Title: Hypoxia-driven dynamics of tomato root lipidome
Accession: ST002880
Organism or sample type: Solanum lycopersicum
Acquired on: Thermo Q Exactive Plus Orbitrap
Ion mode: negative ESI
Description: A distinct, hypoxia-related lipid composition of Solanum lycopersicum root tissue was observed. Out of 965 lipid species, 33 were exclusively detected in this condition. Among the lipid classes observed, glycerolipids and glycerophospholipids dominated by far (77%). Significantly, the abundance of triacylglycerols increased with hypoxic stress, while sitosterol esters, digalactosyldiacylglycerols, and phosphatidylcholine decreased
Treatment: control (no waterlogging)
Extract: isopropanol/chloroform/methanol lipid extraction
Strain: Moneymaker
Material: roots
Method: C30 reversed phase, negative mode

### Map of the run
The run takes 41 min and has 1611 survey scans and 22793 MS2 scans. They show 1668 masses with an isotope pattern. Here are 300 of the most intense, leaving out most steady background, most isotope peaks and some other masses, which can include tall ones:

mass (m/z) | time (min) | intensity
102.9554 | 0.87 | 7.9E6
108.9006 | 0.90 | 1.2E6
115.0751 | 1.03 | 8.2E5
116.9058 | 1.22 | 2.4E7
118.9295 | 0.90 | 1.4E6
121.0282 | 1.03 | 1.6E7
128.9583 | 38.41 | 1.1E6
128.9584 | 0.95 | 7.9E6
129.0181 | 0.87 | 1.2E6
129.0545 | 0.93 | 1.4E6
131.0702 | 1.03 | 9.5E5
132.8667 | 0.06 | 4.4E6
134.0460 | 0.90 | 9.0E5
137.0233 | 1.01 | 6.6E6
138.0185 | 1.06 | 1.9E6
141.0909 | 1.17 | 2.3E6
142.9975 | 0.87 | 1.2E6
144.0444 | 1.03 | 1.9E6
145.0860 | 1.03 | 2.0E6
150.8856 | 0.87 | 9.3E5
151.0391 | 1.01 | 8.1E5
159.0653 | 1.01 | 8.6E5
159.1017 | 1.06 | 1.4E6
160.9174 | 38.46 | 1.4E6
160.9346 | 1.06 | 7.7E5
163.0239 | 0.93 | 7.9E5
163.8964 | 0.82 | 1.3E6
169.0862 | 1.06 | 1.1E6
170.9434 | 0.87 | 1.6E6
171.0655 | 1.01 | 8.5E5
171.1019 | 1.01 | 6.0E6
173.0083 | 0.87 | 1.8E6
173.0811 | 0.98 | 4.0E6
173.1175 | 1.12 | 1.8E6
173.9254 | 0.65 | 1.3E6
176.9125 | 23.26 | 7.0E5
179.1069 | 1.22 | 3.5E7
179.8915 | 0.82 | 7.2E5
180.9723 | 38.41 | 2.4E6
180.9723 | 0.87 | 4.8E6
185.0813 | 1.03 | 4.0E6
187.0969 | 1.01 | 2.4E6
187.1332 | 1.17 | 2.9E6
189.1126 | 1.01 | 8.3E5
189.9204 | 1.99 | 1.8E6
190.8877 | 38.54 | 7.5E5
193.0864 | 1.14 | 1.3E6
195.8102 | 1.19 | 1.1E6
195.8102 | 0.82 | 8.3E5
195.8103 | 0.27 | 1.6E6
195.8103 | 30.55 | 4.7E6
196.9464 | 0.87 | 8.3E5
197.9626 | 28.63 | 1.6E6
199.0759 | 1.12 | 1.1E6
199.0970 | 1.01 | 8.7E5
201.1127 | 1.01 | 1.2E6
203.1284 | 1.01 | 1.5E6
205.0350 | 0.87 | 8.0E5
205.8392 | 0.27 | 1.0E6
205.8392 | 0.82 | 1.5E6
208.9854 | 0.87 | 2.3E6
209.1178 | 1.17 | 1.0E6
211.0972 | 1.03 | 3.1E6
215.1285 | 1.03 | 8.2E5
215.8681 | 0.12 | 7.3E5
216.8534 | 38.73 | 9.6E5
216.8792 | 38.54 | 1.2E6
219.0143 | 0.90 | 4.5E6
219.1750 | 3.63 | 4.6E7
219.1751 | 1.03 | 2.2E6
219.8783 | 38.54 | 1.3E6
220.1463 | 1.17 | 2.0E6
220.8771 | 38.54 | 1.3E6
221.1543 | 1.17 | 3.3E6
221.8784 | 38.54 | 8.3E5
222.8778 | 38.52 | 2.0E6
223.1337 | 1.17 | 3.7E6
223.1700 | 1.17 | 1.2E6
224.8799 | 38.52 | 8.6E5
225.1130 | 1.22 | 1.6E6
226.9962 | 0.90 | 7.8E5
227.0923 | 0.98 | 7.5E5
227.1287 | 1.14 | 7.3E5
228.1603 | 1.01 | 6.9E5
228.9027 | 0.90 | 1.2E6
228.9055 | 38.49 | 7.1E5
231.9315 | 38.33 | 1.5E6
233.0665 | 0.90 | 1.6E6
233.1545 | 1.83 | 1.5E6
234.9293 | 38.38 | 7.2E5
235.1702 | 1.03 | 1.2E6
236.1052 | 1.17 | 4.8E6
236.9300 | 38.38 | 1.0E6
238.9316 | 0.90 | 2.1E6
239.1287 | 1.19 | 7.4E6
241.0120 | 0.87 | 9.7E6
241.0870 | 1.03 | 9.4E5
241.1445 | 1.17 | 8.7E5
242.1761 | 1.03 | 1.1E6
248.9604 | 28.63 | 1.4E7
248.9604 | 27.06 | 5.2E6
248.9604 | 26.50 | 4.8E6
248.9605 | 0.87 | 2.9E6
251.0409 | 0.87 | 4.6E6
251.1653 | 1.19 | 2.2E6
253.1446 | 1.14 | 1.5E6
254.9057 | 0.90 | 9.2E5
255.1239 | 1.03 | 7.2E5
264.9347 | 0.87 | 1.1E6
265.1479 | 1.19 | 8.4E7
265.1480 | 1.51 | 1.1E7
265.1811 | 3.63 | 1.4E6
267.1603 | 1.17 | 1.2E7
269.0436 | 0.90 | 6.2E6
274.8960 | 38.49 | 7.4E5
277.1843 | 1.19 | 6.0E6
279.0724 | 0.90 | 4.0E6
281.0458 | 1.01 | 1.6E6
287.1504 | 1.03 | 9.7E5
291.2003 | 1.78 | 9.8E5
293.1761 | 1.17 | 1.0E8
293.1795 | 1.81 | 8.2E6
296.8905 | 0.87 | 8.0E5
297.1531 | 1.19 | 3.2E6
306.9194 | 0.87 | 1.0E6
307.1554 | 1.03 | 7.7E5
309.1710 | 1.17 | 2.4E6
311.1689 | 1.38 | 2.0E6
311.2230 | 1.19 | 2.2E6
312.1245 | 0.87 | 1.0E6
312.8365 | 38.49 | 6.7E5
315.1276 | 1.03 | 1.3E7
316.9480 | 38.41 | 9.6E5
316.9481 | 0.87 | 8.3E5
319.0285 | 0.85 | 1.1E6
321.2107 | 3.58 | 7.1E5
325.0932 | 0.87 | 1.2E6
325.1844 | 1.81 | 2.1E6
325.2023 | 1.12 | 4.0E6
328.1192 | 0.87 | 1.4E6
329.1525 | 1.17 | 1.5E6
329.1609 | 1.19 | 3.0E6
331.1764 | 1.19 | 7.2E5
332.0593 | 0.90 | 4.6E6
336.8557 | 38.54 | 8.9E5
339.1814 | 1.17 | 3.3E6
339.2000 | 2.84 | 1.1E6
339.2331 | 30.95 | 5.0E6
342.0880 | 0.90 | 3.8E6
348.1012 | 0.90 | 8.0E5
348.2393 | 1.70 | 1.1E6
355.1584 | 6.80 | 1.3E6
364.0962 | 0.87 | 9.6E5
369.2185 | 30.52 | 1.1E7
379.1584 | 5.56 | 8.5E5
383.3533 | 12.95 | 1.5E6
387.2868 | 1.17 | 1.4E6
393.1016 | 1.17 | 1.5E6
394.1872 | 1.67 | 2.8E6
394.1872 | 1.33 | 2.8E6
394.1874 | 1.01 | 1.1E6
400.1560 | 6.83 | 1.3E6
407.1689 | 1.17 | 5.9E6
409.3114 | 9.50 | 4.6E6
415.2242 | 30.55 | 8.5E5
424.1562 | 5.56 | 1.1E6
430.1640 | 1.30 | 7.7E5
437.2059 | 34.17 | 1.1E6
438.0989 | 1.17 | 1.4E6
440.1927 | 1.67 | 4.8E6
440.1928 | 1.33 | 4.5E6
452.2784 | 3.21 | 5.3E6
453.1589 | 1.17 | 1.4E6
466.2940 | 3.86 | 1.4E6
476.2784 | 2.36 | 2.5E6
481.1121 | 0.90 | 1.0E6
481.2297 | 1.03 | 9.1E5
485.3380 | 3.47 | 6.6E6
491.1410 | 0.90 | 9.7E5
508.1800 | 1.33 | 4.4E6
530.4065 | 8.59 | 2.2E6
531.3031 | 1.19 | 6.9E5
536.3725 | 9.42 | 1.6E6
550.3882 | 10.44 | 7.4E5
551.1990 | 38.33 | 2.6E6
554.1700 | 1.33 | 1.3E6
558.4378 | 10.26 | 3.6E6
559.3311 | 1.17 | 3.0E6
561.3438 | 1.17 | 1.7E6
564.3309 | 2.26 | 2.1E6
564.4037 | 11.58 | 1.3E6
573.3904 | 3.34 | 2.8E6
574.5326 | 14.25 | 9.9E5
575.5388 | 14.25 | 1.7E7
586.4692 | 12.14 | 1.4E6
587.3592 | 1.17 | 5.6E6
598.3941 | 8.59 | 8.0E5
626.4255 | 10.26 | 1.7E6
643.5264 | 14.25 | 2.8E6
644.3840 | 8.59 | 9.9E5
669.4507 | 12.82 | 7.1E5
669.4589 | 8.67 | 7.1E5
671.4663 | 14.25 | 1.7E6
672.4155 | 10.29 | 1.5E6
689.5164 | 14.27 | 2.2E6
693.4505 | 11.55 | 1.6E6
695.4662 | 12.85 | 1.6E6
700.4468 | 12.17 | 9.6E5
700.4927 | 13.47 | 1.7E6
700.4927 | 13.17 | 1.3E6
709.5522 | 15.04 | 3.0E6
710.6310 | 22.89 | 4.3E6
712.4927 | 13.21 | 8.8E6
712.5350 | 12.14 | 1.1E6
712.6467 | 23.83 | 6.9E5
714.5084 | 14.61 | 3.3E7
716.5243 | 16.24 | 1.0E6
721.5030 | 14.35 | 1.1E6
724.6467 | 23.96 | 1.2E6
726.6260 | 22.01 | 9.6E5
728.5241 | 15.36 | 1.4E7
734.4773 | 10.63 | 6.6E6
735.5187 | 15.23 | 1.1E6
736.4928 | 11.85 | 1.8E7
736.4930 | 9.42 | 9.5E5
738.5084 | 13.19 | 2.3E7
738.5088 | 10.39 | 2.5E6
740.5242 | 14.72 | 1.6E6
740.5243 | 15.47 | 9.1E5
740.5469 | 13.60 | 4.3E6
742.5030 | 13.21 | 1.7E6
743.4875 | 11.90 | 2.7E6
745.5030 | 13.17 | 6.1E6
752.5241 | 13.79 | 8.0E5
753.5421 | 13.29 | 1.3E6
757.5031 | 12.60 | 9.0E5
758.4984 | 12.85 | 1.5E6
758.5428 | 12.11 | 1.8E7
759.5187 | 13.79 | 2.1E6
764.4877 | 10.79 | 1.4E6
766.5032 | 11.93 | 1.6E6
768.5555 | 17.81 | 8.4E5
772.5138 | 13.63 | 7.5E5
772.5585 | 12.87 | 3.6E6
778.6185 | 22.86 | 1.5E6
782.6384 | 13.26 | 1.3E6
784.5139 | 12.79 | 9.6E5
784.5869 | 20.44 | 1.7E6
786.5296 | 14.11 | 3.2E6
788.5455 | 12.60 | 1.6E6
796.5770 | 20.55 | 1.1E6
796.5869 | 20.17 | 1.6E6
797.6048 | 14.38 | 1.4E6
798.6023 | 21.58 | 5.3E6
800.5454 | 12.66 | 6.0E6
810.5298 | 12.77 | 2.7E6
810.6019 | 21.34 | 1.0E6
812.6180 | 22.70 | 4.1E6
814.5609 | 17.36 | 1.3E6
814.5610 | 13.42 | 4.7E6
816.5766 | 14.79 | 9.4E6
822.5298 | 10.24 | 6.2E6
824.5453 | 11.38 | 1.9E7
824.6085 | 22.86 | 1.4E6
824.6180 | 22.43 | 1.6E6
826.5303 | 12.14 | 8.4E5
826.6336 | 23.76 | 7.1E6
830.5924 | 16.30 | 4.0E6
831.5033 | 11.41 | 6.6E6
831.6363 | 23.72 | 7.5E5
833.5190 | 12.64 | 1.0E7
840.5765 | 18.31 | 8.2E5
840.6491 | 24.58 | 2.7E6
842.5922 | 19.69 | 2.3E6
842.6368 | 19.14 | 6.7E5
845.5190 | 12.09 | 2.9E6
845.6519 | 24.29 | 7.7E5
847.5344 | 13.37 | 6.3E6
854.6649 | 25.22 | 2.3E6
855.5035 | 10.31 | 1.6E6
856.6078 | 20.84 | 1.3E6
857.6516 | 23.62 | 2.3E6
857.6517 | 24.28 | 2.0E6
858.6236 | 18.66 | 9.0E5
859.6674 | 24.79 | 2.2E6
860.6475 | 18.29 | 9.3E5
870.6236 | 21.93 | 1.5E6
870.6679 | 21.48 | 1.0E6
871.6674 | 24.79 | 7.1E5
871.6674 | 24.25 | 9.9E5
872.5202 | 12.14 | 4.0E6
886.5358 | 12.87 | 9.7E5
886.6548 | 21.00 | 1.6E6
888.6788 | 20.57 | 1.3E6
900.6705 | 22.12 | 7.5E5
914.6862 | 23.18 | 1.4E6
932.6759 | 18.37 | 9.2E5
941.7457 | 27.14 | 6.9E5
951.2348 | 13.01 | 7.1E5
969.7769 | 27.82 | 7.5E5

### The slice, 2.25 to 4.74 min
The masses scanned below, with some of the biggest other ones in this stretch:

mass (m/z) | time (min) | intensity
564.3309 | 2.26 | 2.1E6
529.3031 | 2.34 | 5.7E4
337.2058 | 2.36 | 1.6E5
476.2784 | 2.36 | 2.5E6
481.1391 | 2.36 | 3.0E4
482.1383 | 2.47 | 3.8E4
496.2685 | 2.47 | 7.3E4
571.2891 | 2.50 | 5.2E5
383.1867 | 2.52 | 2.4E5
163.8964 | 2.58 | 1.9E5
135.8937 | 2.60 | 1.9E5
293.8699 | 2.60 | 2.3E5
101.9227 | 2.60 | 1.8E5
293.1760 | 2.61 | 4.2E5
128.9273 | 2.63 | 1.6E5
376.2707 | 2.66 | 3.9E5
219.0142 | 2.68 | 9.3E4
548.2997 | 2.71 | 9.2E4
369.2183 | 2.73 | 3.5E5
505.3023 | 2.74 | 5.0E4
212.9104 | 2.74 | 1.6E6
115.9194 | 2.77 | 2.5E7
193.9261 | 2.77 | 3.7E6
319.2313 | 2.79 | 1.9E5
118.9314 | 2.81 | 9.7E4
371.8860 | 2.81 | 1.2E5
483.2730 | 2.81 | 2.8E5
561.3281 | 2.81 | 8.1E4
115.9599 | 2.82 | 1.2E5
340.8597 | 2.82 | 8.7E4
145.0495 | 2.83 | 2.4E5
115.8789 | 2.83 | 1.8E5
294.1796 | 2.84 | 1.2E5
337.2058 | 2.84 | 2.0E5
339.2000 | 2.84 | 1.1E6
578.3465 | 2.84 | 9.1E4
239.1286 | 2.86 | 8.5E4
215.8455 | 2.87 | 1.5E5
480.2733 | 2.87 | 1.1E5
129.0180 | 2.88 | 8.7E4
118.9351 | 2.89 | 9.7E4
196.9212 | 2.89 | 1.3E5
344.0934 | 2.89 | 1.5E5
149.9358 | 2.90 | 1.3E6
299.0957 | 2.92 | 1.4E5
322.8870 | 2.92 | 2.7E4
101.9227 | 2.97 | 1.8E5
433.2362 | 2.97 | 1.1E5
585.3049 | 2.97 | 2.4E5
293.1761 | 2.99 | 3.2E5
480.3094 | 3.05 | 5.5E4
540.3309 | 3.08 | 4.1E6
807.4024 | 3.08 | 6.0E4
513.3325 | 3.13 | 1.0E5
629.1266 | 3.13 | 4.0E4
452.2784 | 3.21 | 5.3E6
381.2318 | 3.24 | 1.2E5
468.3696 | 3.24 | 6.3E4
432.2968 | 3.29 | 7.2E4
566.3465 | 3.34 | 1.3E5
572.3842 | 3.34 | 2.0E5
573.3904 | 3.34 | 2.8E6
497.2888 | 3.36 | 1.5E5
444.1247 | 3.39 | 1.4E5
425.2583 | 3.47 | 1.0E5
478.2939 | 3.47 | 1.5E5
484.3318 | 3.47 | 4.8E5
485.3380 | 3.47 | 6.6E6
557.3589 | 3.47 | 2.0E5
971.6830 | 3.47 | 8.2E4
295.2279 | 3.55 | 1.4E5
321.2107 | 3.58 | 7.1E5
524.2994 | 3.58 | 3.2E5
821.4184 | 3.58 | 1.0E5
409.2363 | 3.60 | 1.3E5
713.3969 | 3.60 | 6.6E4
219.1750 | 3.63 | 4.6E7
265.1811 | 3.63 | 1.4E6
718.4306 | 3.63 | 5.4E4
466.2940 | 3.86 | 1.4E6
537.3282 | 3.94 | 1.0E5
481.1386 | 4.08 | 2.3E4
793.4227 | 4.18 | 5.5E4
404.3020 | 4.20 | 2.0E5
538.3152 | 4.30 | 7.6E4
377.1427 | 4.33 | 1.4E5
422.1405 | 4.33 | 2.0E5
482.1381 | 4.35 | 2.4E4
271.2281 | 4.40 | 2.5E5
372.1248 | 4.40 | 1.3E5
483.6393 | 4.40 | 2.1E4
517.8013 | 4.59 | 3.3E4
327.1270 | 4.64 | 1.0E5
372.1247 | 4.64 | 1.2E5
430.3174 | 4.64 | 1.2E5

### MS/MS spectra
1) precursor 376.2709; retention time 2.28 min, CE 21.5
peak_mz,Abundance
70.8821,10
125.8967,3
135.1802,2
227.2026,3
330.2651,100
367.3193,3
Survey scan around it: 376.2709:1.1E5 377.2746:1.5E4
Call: Ion formula C19H38NO6-; adduct and structure open. (p = 0.98).
Peak assignments: 330.2651 C18H36NO4- (loss of CH2O2)

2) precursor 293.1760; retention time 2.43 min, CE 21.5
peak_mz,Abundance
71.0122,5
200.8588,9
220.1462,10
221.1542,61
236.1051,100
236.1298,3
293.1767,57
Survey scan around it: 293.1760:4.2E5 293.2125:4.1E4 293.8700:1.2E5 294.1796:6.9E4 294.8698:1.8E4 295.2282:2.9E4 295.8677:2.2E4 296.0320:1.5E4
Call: Ion C17H25O4-, likely [M-H]- of C17H26O4; structure open. (p = 0.98).
Peak assignments: 293.1767 C17H25O4- (precursor) | 236.1051 C13H16O4-• | 221.1542 C14H21O2- (loss of C3H4O2)
Possible structures for C17H26O4 [M-H]- (probability): 0.37 CC(C)(C)C1=CC(O)(CCC(=O)O)C=C(C(C)(C)C)C1=O | 0.04 CCOC(=O)C1=CC(O)(C(C)(C)C)C(=O)C(C(C)(C)C)=C1 | 0.04 (3,5-ditert-butyl-4-hydroxyphenyl) 3-hydroxypropanoate, CC(C)(C)c1cc(OC(=O)CCO)cc(C(C)(C)C)c1O | 0.55 not listed

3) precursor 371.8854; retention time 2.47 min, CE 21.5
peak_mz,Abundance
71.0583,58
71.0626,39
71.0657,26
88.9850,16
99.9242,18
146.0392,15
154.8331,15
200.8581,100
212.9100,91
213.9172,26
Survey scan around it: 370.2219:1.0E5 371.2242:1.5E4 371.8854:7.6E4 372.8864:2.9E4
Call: Reads as inorganic or metal-containing ion. (p = 0.80)

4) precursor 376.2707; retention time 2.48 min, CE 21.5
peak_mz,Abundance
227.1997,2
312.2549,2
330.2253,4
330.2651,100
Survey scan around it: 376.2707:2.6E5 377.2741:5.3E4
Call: Ion formula C19H38NO6-; adduct and structure open. (p = 1.00).
Peak assignments: 330.2651 C18H36NO4- (loss of CH2O2)

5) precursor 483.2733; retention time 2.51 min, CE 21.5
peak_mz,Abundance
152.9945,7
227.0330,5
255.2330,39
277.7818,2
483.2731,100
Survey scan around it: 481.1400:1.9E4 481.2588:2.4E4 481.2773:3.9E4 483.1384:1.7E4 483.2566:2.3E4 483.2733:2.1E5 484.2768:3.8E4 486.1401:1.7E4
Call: Tentatively the lipid LPG 16:0 (C22H45O9P, [M-H]-). (p = 0.64).
Peak assignments: 483.2731 C22H44O9P- (precursor) | 255.2330 C16H31O2- | 227.0330 C6H12O7P-

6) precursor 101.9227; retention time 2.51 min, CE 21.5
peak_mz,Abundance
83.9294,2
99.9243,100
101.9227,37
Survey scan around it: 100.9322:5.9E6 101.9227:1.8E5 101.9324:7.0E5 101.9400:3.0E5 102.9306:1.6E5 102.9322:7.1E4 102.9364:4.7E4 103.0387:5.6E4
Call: Reads as inorganic or metal-containing ion. This scan alone may not settle the call. (p = 0.78) The spectrum may be mixed.

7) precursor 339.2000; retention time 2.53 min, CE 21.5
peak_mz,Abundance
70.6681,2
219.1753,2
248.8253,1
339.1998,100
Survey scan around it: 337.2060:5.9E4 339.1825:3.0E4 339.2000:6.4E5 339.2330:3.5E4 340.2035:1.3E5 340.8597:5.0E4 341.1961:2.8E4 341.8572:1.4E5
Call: Ion formula C19H31O3S-; adduct and structure open. This scan alone may not settle the call.

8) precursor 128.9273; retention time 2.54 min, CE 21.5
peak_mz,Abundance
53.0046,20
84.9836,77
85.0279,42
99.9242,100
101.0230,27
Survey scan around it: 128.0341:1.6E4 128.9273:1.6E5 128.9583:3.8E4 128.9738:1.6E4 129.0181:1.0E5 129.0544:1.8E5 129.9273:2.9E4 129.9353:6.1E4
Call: Reads as inorganic or metal-containing ion. This scan alone may not settle the call. (p = 0.78) The spectrum may be mixed.

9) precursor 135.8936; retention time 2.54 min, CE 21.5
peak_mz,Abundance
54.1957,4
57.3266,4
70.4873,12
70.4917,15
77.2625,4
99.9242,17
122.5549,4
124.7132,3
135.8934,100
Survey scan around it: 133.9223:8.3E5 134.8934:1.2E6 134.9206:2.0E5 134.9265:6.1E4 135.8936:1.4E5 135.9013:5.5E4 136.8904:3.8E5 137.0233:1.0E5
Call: Reads as inorganic or metal-containing ion. This scan alone may not settle the call. (p = 0.78)

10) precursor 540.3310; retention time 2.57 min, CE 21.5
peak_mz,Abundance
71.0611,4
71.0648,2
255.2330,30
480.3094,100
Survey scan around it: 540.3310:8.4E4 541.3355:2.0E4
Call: Lipid: LPC 16:0 (C24H50NO7P, [M+HCOO]-). The spectrum gives chain length, not branching or attachment site.
Peak assignments: 480.3094 C23H47NO7P- (loss of C2H4O2) | 255.2330 C16H31O2-

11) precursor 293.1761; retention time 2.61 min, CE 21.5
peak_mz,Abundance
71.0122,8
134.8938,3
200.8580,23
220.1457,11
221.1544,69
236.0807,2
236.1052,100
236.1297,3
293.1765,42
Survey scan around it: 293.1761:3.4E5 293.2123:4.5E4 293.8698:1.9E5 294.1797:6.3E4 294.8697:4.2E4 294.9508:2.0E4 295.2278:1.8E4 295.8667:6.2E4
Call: Ion C17H25O4-, likely [M-H]- of C17H26O4; structure open. (p = 0.98).
Peak assignments: 293.1765 C17H25O4- (precursor) | 236.1052 C13H16O4-• | 221.1544 C14H21O2- (loss of C3H4O2)
Possible structures for C17H26O4 [M-H]- (probability): 0.36 CC(C)(C)C1=CC(O)(CCC(=O)O)C=C(C(C)(C)C)C1=O | 0.04 CCOC(=O)C1=CC(O)(C(C)(C)C)C(=O)C(C(C)(C)C)=C1 | 0.04 (3,5-ditert-butyl-4-hydroxyphenyl) 3-hydroxypropanoate, CC(C)(C)c1cc(OC(=O)CCO)cc(C(C)(C)C)c1O | 0.56 not listed

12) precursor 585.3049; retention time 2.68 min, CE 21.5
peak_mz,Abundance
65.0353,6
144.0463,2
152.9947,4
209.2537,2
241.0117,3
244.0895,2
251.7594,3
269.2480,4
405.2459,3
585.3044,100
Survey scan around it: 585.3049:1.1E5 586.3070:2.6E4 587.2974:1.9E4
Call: LPI 17:0, C26H51O12P, [M-H]-; lysophosphatidylinositol by its class-specific fragments.
Peak assignments: 585.3044 C26H50O12P- (precursor) | 269.2480 C17H33O2- | 244.0895 C18H12O-• | 241.0117 C6H10O8P-

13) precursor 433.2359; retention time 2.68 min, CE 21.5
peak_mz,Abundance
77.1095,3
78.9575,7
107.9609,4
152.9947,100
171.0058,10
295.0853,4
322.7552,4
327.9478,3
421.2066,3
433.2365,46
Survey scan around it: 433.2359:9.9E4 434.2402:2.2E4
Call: Ion formula C21H38O7P-; adduct and structure open. This scan alone may not settle the call.

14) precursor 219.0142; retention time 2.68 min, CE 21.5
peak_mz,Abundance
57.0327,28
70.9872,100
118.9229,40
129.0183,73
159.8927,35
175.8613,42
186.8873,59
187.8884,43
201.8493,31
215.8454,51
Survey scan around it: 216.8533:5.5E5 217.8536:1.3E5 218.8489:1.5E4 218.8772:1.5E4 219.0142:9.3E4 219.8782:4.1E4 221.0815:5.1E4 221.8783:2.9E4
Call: Reads as inorganic or metal-containing ion. (p = 0.65)

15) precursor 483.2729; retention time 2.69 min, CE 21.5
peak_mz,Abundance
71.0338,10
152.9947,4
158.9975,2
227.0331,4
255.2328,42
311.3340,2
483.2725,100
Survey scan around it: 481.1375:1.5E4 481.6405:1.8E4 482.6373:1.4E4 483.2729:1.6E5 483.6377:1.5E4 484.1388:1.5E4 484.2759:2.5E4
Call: [M-H]- of LPG 16:0, C22H45O9P (rule-based lipid annotation).
Peak assignments: 483.2725 C22H44O9P- (precursor) | 255.2328 C16H31O2- | 227.0331 C6H12O7P-

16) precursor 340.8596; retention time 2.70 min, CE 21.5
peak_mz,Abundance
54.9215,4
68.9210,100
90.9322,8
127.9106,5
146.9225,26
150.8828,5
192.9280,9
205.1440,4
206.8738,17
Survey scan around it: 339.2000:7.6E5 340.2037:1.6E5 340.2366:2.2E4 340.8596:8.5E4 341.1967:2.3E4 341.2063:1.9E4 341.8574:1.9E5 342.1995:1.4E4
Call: Reads as inorganic or metal-containing ion. (p = 0.65) The spectrum may be mixed.

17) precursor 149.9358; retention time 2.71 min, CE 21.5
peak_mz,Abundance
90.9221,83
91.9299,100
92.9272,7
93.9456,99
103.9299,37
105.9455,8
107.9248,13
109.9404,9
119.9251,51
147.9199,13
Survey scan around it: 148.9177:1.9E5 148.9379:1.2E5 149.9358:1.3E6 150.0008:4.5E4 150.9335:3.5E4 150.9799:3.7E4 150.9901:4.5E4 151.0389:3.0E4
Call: Reads as inorganic or metal-containing ion. (p = 0.80)

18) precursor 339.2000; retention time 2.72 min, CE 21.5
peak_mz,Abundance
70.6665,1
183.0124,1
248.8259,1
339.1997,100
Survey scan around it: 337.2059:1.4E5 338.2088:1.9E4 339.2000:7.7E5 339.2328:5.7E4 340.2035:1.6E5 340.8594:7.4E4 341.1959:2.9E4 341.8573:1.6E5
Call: Ion C19H31O3S-, likely [M-H]- of C19H32O3S; structure open.

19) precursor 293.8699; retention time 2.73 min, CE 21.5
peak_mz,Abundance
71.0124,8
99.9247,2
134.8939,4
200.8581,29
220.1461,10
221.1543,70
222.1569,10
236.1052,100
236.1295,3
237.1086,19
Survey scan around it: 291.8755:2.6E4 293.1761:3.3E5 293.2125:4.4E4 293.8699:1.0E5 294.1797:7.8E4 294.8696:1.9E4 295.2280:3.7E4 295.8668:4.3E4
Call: Reads as inorganic or metal-containing ion. This scan alone may not settle the call. (p = 0.78) The spectrum may be mixed.

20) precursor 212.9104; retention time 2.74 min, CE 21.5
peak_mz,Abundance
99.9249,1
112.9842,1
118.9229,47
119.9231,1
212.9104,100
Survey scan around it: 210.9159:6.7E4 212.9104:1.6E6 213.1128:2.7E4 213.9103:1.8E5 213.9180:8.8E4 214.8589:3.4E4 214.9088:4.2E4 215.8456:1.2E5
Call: Reads as inorganic or metal-containing ion. (p = 0.80)

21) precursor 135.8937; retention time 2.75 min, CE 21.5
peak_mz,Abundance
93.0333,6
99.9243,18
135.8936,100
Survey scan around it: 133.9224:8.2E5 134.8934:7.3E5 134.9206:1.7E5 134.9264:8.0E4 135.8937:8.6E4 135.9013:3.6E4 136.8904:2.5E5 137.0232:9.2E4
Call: Reads as inorganic or metal-containing ion. This scan alone may not settle the call. (p = 0.78)

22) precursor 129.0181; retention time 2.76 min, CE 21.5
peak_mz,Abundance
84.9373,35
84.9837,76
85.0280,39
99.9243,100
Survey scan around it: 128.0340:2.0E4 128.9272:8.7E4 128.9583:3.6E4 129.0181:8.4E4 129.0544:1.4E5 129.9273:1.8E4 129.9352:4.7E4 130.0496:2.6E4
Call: Reads as inorganic or metal-containing ion. (p = 0.80) The spectrum may be mixed.

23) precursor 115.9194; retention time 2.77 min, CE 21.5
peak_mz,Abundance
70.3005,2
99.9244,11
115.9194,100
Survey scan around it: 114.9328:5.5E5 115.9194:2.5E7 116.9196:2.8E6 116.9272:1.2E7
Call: Reads as inorganic or metal-containing ion. This scan alone may not settle the call. (p = 0.78)

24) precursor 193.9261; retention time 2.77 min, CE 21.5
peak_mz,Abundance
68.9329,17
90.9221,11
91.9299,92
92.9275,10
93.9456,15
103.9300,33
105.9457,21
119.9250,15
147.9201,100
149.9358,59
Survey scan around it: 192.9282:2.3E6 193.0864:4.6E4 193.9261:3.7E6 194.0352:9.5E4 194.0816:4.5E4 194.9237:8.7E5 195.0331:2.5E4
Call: Reads as inorganic or metal-containing ion. (p = 0.80)

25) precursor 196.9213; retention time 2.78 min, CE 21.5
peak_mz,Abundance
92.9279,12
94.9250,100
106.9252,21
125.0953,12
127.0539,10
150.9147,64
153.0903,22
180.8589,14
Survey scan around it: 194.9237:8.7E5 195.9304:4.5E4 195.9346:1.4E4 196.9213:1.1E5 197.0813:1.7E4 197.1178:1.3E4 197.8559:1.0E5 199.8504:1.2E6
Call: Reads as inorganic or metal-containing ion. (p = 0.80)

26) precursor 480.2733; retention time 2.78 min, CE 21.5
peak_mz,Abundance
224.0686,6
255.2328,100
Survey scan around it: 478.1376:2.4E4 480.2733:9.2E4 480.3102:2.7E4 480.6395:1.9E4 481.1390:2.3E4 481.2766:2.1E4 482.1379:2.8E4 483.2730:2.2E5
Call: Ion C22H43NO8P-, likely [M-H]- of C22H44NO8P; structure open. (p = 0.91).
Peak assignments: 255.2328 C16H31O2- | 224.0686 C7H15NO5P-
Possible structures for C22H44NO8P [M-H]- (probability): 0.10 CCCCCCCCCCCCCCCC(=O)OCC(COP(=O)(O)OCCN)OC=O (in silico) | 0.09 1,2-diheptanoyl-glycero-3-phosphocholine, CCCCCCC(=O)OCC(COP(=O)([O-])OCC[N+](C)(C)C)OC(=O)CCCCCC | 0.81 not listed

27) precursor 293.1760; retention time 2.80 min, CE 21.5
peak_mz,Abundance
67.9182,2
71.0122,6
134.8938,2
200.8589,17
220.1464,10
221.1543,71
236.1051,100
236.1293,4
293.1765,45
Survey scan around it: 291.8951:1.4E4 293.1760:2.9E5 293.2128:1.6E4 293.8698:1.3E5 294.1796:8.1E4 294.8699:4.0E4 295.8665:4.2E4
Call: Ion C17H25O4-, likely [M-H]- of C17H26O4; structure open. (p = 0.98).
Peak assignments: 293.1765 C17H25O4- (precursor) | 236.1051 C13H16O4-• | 221.1543 C14H21O2- (loss of C3H4O2) | 220.1464 C14H20O2-•
Possible structures for C17H26O4 [M-H]- (probability): 0.37 CC(C)(C)C1=CC(O)(CCC(=O)O)C=C(C(C)(C)C)C1=O | 0.04 CCOC(=O)C1=CC(O)(C(C)(C)C)C(=O)C(C(C)(C)C)=C1 | 0.04 (3,5-ditert-butyl-4-hydroxyphenyl) 3-hydroxypropanoate, CC(C)(C)c1cc(OC(=O)CCO)cc(C(C)(C)C)c1O | 0.55 not listed

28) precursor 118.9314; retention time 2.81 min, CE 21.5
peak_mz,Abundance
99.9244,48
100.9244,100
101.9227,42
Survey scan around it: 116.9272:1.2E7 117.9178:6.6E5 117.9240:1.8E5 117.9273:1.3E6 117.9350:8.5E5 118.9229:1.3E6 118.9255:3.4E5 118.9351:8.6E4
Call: Reads as inorganic or metal-containing ion. (p = 0.80) The spectrum may be mixed.

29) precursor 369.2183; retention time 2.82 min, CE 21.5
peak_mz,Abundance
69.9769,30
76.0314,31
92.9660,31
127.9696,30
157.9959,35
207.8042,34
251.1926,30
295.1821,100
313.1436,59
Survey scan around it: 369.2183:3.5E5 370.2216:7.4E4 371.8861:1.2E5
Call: Best ion formula, uncertain: C22H29N2O3-. This scan alone may not settle the call.

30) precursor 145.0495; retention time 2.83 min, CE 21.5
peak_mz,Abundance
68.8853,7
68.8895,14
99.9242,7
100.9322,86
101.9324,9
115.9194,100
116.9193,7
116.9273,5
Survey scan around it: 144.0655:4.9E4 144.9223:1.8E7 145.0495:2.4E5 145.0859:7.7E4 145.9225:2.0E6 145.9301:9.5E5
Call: Reads as inorganic or metal-containing ion. (p = 0.80) The spectrum may be mixed.

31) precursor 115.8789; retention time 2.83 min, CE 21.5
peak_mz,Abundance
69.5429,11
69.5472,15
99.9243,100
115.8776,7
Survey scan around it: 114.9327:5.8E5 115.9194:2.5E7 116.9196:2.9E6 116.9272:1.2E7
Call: Reads as inorganic or metal-containing ion. This scan alone may not settle the call. (p = 0.78) The spectrum may be mixed.

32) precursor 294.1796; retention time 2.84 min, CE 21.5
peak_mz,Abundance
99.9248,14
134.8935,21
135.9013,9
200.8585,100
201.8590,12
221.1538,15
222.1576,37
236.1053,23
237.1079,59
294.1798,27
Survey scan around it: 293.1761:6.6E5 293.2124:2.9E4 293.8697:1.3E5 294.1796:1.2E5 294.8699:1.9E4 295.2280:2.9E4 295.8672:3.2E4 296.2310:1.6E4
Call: Ion formula C17H25O4-; adduct and structure open. The selected precursor is its M+1 isotope peak. The spectrum may be mixed.

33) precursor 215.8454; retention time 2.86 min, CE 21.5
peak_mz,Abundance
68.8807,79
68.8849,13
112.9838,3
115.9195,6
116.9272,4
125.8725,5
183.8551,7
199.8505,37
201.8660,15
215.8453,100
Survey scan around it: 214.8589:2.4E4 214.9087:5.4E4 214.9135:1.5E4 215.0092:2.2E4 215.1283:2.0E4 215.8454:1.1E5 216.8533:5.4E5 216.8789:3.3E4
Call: Reads as inorganic or metal-containing ion. (p = 0.80)

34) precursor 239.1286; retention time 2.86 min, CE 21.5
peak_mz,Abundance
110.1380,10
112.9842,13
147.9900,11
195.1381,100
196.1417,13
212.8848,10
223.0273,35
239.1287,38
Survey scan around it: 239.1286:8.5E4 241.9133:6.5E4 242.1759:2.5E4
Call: Ion C13H19O4-, likely [M-H]- of C13H20O4; structure open. This scan alone may not settle the call. (p = 0.91).
Peak assignments: 239.1287 C13H19O4- (precursor) | 195.1381 C12H19O2- (loss of CO2)
Possible structures for C13H20O4 [M-H]- (probability): 0.06 CC(C)CC(=O)C1=C(O)C(CC(C)C)OC1=O | 0.06 CC(C)(C)C(=O)C1(O)OC(=O)C=C1C(C)(C)C (in silico) | 0.88 not listed

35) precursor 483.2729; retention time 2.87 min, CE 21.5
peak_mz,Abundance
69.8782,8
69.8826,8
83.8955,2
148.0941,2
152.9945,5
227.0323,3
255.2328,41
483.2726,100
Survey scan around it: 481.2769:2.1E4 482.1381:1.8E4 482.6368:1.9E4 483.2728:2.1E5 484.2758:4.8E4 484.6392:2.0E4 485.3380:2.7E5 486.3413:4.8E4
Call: LPG 16:0, C22H45O9P, [M-H]-; lysophosphatidylglycerol by its class-specific fragments.
Peak assignments: 483.2726 C22H44O9P- (precursor) | 255.2328 C16H31O2- | 227.0323 C6H12O7P-

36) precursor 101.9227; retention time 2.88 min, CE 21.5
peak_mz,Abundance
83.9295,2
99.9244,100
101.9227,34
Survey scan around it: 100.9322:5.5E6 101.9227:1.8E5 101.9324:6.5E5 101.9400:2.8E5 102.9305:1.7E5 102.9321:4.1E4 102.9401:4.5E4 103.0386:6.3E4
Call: Reads as inorganic or metal-containing ion. This scan alone may not settle the call. (p = 0.78) The spectrum may be mixed.

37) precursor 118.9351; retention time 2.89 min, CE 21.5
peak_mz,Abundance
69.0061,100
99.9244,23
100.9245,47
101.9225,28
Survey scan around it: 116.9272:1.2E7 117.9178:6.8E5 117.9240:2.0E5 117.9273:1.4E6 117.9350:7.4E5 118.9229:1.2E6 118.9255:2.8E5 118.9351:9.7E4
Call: Reads as inorganic or metal-containing ion. This scan alone may not settle the call. (p = 0.78) The spectrum may be mixed.

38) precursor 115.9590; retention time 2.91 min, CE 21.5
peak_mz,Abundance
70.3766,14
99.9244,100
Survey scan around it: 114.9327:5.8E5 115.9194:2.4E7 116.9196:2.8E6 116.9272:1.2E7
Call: Reads as inorganic or metal-containing ion. This scan alone may not settle the call. (p = 0.78) The spectrum may be mixed.

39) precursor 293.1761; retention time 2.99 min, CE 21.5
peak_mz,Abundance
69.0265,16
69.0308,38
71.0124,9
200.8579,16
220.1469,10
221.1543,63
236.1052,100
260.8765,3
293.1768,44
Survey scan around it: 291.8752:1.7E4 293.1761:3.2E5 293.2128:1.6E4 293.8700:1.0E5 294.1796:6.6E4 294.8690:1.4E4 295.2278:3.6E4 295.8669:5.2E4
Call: Ion C17H25O4-, likely [M-H]- of C17H26O4; structure open. (p = 0.96).
Peak assignments: 293.1768 C17H25O4- (precursor) | 236.1052 C13H16O4-• | 221.1543 C14H21O2- (loss of C3H4O2)
Possible structures for C17H26O4 [M-H]- (probability): 0.36 CC(C)(C)C1=CC(O)(CCC(=O)O)C=C(C(C)(C)C)C1=O | 0.04 CCOC(=O)C1=CC(O)(C(C)(C)C)C(=O)C(C(C)(C)C)=C1 | 0.04 (3,5-ditert-butyl-4-hydroxyphenyl) 3-hydroxypropanoate, CC(C)(C)c1cc(OC(=O)CCO)cc(C(C)(C)C)c1O | 0.56 not listed

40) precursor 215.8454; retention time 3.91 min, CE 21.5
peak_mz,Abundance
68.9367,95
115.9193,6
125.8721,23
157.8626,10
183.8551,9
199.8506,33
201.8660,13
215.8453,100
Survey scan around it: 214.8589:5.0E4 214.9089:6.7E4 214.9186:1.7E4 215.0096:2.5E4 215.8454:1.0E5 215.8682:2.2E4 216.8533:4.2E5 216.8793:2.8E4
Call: Reads as inorganic or metal-containing ion. (p = 0.65)

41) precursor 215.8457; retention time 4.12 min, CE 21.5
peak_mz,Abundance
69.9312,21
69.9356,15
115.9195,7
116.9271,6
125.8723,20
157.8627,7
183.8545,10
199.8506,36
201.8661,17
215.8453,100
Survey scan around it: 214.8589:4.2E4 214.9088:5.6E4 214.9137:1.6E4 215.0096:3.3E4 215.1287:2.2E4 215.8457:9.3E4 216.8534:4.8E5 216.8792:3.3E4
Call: Reads as inorganic or metal-containing ion. (p = 0.80)

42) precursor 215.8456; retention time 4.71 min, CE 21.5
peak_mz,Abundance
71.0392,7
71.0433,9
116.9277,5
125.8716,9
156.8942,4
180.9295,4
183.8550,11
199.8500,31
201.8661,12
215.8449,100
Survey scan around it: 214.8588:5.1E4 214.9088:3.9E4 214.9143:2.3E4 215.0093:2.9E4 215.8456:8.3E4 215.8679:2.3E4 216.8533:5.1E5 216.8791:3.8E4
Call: Reads as inorganic or metal-containing ion. (p = 0.80)

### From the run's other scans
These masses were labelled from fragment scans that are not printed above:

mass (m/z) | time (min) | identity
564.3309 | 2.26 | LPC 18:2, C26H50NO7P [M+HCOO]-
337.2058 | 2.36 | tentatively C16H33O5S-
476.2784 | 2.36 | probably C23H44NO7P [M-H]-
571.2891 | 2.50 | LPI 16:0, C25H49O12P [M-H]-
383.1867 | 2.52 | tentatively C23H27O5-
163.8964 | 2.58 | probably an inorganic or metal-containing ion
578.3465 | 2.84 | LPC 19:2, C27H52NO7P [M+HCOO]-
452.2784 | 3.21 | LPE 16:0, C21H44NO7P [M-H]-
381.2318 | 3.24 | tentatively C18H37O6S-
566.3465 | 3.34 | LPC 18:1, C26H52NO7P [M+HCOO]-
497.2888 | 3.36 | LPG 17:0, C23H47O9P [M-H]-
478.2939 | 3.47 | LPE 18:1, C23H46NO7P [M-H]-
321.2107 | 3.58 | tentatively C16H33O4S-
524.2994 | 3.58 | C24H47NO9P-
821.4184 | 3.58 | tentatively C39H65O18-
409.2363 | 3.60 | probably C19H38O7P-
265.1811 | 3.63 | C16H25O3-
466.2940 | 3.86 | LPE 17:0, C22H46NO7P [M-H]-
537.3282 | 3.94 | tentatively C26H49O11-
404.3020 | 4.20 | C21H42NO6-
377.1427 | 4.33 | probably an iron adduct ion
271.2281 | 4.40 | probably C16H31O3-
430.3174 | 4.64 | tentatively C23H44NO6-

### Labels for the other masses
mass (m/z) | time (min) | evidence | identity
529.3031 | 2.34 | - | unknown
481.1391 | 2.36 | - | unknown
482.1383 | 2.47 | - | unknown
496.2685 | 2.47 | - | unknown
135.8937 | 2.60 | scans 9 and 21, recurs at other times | probably an inorganic or metal-containing ion (perhaps background, or a peak's tail)
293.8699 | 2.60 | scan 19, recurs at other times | probably an inorganic or metal-containing ion (perhaps background, or a peak's tail)
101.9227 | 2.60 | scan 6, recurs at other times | probably an inorganic or metal-containing ion (perhaps background, or a peak's tail)
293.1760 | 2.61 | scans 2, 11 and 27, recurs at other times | probably C17H26O4 [M-H]- (perhaps background, or a peak's tail)
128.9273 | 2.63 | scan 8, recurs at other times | probably an inorganic or metal-containing ion (perhaps background, or a peak's tail)
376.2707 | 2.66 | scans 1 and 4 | C19H38NO6-
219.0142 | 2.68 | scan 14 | probably an inorganic or metal-containing ion
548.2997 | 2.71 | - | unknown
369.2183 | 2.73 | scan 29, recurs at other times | tentatively C22H29N2O3- (perhaps background, or a peak's tail)
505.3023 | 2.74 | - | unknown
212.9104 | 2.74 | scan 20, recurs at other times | probably an inorganic or metal-containing ion (perhaps background, or a peak's tail)
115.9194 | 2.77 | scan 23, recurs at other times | probably an inorganic or metal-containing ion (perhaps background, or a peak's tail)
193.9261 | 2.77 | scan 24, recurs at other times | probably an inorganic or metal-containing ion (perhaps background, or a peak's tail)
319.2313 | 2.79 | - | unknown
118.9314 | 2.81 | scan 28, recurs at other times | probably an inorganic or metal-containing ion (perhaps background, or a peak's tail)
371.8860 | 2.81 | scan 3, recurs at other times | probably an inorganic or metal-containing ion (perhaps background, or a peak's tail)
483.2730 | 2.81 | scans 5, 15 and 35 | LPG 16:0, C22H45O9P [M-H]-
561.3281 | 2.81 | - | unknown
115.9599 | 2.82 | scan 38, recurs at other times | probably an inorganic or metal-containing ion (perhaps background, or a peak's tail)
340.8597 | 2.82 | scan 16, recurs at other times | probably an inorganic or metal-containing ion (perhaps background, or a peak's tail)
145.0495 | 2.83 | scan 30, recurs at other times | probably an inorganic or metal-containing ion (perhaps background, or a peak's tail)
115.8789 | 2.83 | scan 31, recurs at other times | probably an inorganic or metal-containing ion (perhaps background, or a peak's tail)
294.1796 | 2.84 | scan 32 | perhaps an isotope peak of C17H25O4-
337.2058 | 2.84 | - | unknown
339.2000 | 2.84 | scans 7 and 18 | probably C19H32O3S [M-H]-
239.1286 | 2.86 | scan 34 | probably C13H20O4 [M-H]-
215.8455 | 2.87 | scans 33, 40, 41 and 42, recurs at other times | probably an inorganic or metal-containing ion (perhaps background, or a peak's tail)
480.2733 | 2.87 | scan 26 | probably C22H44NO8P [M-H]-
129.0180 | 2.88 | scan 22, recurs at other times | probably an inorganic or metal-containing ion (perhaps background, or a peak's tail)
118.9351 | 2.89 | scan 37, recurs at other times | probably an inorganic or metal-containing ion (perhaps background, or a peak's tail)
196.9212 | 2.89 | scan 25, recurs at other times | probably an inorganic or metal-containing ion (perhaps background, or a peak's tail)
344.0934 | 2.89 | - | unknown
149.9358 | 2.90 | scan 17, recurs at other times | probably an inorganic or metal-containing ion (perhaps background, or a peak's tail)
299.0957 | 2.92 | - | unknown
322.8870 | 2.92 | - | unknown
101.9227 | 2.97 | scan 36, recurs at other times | probably an inorganic or metal-containing ion (perhaps background, or a peak's tail)
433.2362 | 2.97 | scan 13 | probably C21H38O7P-
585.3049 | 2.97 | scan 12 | LPI 17:0, C26H51O12P [M-H]-
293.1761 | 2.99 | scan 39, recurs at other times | probably C17H26O4 [M-H]- (perhaps background, or a peak's tail)
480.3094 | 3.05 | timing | probably an in-source fragment of the molecule that gives 540.3309 (LPC 16:0)
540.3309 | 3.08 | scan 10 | LPC 16:0, C24H50NO7P [M+HCOO]-
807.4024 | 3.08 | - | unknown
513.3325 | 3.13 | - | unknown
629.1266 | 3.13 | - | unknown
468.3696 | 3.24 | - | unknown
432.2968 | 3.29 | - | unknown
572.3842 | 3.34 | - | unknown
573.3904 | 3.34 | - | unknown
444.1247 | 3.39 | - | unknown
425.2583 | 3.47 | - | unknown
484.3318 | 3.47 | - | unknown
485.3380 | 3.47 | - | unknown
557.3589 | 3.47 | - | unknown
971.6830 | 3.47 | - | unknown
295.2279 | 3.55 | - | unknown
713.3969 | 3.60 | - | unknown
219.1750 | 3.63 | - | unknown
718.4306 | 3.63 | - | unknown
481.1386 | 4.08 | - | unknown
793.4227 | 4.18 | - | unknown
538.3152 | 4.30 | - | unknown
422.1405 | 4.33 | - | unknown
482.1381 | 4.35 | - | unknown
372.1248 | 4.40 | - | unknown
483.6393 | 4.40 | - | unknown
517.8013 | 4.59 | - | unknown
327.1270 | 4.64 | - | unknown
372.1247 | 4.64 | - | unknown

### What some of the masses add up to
- At 3.08 min, 2 masses probably come from one molecule, LPC 16:0 (C24H50NO7P): 540.3309 [M+HCOO]- and 480.3094 fragment.